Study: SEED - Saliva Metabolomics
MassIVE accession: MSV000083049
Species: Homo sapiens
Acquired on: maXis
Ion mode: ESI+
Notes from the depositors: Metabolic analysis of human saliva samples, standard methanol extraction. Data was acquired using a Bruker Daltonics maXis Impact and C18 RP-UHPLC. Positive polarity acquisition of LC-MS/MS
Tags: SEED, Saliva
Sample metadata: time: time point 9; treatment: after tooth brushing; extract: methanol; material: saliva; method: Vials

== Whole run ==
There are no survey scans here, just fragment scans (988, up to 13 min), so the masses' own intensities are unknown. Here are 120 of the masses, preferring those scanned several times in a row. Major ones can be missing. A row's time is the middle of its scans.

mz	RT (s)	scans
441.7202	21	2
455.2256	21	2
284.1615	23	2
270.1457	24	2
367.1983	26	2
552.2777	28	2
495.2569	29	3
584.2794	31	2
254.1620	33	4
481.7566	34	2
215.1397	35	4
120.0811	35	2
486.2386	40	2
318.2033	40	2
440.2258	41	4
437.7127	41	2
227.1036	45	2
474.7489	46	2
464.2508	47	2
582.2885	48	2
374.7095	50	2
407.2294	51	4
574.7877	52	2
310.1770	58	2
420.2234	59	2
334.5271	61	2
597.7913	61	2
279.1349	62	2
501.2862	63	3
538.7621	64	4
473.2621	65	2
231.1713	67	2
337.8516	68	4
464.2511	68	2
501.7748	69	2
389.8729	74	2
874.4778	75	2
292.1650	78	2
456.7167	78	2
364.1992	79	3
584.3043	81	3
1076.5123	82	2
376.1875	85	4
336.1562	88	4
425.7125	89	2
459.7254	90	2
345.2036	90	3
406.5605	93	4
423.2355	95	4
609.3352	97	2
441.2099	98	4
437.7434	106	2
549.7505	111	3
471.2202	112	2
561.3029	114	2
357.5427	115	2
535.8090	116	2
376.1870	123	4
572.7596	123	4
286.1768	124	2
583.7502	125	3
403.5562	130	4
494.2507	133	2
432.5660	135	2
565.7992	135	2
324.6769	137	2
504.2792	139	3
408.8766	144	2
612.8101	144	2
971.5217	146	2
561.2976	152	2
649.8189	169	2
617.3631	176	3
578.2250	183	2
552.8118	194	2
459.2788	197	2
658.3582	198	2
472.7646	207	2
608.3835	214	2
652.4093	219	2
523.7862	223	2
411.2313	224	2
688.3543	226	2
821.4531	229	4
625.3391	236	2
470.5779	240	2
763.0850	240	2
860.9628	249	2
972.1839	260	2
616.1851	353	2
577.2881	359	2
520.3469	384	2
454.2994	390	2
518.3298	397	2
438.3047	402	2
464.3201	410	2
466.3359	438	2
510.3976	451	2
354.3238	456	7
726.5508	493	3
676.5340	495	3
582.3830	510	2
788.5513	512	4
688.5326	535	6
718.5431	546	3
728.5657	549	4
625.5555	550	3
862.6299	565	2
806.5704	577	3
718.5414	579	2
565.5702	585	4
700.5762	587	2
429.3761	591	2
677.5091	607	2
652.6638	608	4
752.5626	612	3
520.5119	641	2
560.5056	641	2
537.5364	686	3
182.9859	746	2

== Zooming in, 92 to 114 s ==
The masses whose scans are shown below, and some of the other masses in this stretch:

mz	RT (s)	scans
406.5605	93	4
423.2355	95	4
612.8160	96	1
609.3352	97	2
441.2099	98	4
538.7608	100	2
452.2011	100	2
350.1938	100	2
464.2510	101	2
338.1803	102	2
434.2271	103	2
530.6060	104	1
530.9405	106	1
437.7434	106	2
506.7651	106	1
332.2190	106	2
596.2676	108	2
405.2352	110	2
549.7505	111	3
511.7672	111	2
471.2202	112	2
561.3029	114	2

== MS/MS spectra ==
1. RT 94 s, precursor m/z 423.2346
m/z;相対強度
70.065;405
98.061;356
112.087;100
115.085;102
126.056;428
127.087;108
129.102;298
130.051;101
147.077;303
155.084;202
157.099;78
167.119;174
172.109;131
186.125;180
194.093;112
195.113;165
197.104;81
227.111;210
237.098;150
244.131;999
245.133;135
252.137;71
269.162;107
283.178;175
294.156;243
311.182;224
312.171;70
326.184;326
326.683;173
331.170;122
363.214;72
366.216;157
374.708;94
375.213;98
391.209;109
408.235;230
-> Precursor loses CH4O to 391.209. Low-mass fragments fit 115.085 C5H11N2O+, 70.065 C4H8N+. Often a marker: 70.065 (proline immonium); isomers are possible. No formula scored well. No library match.

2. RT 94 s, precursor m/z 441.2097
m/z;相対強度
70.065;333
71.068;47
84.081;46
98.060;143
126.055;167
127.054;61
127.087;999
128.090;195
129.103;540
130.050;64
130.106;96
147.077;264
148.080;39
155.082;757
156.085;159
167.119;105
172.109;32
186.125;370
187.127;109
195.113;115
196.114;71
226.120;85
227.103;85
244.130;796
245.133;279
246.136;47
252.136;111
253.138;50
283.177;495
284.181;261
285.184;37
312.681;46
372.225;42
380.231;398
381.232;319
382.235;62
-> Likely formula C18H28N6O7 ([M+H]+, ion C18H29N6O7+). (p = 0.93).
Candidates for C18H28N6O7 [M+H]+, with the chance of each: NC(=O)CCC(NC(=O)C1CCCN1C(=O)C1CCCN1C(=O)CNC(N)=O)C(=O)O (in silico) 0.17; other 0.83

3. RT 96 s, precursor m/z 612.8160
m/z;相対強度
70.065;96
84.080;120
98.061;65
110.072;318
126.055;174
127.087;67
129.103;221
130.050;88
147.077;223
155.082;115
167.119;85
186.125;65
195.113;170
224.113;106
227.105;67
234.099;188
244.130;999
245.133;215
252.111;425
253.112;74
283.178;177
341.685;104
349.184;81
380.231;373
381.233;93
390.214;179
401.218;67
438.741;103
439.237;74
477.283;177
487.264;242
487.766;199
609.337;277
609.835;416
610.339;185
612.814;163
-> Low-mass fragments fit 84.080 C5H10N+, 70.065 C4H8N+. No formula scored well. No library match.

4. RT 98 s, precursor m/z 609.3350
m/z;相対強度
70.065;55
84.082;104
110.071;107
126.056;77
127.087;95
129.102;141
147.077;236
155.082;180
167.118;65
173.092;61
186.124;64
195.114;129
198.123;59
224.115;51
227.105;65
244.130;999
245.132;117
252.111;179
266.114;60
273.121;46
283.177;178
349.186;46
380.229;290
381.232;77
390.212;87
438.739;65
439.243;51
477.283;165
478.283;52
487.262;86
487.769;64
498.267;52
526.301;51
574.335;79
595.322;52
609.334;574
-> Likely formula C27H44N8O8 ([M+H]+, ion C27H45N8O8+). (p = 0.82)

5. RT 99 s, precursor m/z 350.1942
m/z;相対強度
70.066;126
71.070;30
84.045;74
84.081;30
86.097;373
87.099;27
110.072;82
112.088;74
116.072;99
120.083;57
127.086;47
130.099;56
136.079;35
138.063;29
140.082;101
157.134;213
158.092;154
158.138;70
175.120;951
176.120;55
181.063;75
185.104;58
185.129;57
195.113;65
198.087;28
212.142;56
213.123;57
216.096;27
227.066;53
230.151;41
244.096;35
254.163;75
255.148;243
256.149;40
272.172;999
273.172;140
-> Low-mass fragments fit 116.072 C5H10NO2+, 86.097 C5H12N+, 70.066 C4H8N+. Often a marker: 86.097 (leucine or isoleucine immonium); isomers are possible. Ranked ion formulas (unconfirmed): C14H28N3O7+, score 0.11. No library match.

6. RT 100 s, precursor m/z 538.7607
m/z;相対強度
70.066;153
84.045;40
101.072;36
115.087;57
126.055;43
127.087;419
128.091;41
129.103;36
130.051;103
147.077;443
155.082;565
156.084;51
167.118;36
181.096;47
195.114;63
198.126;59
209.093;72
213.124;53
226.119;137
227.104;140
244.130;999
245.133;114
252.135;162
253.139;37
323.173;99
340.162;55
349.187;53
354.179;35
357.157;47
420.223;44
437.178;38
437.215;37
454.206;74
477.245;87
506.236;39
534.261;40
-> Low-mass fragments fit 115.087 C5H11N2O+, 70.066 C4H8N+. Often a marker: 70.066 (proline immonium); isomers are possible. No formula scored well. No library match.

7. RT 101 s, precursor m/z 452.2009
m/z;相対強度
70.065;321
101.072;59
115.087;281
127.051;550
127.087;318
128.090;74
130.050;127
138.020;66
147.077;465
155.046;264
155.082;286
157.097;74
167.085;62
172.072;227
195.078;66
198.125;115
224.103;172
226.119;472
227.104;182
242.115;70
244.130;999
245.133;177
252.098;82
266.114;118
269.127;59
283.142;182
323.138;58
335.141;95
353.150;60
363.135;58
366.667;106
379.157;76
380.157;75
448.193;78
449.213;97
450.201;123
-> Low-mass fragments fit 115.087 C5H11N2O+, 101.072 C4H9N2O+, 70.065 C4H8N+. Often a marker: 70.065 (proline immonium); isomers are possible. Ranked ion formulas (unconfirmed): C25H30N3O3S+, score 0.11. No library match.

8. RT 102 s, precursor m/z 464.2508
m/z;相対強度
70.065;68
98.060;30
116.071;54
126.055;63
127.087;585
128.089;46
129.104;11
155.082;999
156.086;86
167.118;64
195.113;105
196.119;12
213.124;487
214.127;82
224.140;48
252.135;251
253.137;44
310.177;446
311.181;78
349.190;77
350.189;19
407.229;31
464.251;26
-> Likely NCC(=O)N1CCCC1C(=O)N1CCCC1C(=O)N1CCCC1C(=O)N1CCCC1C(=O)O or a close isomer (C22H33N5O6, [M+H]+). (p = 0.74) Class: Polypeptides.

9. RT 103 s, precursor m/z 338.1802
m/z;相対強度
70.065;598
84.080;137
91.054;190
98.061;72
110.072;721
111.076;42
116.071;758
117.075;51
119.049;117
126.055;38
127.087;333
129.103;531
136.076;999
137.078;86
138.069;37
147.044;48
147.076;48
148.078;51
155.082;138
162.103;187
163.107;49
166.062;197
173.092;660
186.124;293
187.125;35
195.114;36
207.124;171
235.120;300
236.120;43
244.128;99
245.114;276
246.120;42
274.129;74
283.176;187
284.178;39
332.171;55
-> Low-mass fragments fit 116.071 C5H10NO2+, 84.080 C5H10N+, 70.065 C4H8N+. Often a marker: 70.065 (proline immonium); isomers are possible. No formula scored well. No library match.

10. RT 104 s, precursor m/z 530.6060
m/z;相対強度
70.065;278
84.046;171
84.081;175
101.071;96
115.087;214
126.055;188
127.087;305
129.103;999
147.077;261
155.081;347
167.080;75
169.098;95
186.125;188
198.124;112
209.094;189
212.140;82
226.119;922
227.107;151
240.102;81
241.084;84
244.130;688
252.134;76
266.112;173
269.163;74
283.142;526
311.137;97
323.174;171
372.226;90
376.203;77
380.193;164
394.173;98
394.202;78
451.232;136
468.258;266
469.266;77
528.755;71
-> Low-mass fragments fit 115.087 C5H11N2O+, 101.071 C4H9N2O+, 84.081 C5H10N+, 84.046 C4H6NO+, 70.065 C4H8N+. Often a marker: 84.081 (lysine or pipecolate immonium), 84.046 (glutamate or glutamine fragment), 70.065 (proline immonium); isomers are possible. No formula scored well. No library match.

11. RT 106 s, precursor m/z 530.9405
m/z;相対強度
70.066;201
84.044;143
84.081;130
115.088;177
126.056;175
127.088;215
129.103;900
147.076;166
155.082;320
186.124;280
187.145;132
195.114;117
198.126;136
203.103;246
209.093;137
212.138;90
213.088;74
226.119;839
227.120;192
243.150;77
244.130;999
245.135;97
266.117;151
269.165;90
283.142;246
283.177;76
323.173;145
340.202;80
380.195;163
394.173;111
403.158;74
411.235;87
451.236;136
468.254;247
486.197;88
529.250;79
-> Low-mass fragments fit 115.088 C5H11N2O+, 84.081 C5H10N+, 70.066 C4H8N+. Often a marker: 70.066 (proline immonium); isomers are possible. No formula scored well. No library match.

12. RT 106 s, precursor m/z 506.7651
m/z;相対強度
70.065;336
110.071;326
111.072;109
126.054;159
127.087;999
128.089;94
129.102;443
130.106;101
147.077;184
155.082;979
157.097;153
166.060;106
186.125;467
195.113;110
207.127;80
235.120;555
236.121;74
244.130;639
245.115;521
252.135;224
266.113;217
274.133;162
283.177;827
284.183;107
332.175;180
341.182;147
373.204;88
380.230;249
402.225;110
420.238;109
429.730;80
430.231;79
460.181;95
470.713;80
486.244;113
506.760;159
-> Low-mass fragments fit 70.065 C4H8N+. Often a marker: 70.065 (proline immonium); isomers are possible. No formula scored well. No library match.

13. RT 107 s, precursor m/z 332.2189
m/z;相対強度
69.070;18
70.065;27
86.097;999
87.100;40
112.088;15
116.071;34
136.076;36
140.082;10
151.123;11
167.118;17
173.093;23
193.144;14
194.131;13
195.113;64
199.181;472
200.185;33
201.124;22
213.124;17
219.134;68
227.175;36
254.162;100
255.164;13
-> Likely formula C15H29N3O5 ([M+H]+, ion C15H30N3O5+). (p = 0.98) Class: Polypeptides.

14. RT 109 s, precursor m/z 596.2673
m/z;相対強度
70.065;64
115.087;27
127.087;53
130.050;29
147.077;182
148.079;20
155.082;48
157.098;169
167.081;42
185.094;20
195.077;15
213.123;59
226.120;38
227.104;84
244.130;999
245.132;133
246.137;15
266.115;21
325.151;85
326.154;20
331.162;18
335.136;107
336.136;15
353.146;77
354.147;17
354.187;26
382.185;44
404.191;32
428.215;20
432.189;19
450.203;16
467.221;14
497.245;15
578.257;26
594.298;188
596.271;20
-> Low-mass fragments fit 70.065 C4H8N+. Ranked ion formulas (unconfirmed): C24H42N3O14+, score 0.36. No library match.

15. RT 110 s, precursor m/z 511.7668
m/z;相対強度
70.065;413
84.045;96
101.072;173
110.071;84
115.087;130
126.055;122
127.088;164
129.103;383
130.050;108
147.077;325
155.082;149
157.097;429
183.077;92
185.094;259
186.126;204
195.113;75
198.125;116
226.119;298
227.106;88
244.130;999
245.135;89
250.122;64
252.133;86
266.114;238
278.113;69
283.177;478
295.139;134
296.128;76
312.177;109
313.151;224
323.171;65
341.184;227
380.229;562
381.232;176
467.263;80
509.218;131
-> Low-mass fragments fit 115.087 C5H11N2O+, 101.072 C4H9N2O+, 70.065 C4H8N+. Often a marker: 70.065 (proline immonium); isomers are possible. No formula scored well. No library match.

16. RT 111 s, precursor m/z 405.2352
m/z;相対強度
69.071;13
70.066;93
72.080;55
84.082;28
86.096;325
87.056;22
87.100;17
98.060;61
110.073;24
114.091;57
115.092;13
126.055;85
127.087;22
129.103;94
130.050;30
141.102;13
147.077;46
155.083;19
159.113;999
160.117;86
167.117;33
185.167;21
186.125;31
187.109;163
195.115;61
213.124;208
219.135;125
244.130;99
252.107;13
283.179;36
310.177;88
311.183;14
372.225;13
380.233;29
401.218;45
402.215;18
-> Ion formula probably C17H33N4O7+. (p = 0.66)

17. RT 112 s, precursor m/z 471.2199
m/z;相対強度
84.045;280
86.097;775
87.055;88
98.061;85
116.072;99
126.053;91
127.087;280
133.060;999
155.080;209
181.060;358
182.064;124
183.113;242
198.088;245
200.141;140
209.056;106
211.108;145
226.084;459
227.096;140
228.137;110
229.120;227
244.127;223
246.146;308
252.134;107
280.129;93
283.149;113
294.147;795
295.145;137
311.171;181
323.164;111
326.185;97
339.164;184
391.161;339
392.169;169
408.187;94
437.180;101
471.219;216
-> Low-mass fragments fit 116.072 C5H10NO2+, 87.055 C3H7N2O+, 86.097 C5H12N+. Often a marker: 86.097 (leucine or isoleucine immonium); isomers are possible. No formula scored well. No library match.

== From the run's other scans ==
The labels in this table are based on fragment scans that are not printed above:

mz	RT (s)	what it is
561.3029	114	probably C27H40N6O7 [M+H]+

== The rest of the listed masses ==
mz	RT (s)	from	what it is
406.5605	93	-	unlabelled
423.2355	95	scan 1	unlabelled
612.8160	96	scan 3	unlabelled
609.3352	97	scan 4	probably C27H44N8O8 [M+H]+
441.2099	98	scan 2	probably C18H28N6O7 [M+H]+
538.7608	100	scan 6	unlabelled
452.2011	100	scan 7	unlabelled
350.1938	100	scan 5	unlabelled
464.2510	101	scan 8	likely NCC(=O)N1CCCC1C(=O)N1CCCC1C(=O)N1CCCC1C(=O)N1CCCC1C(=O)O or an isomer, C22H33N5O6 [M+H]+
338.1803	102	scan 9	unlabelled
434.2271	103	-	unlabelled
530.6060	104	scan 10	unlabelled
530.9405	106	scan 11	unlabelled
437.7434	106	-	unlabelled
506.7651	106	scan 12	unlabelled
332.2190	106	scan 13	probably C15H29N3O5 [M+H]+
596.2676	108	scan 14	unlabelled
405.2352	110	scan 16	tentatively C17H33N4O7+
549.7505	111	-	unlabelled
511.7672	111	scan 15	unlabelled
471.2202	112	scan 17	unlabelled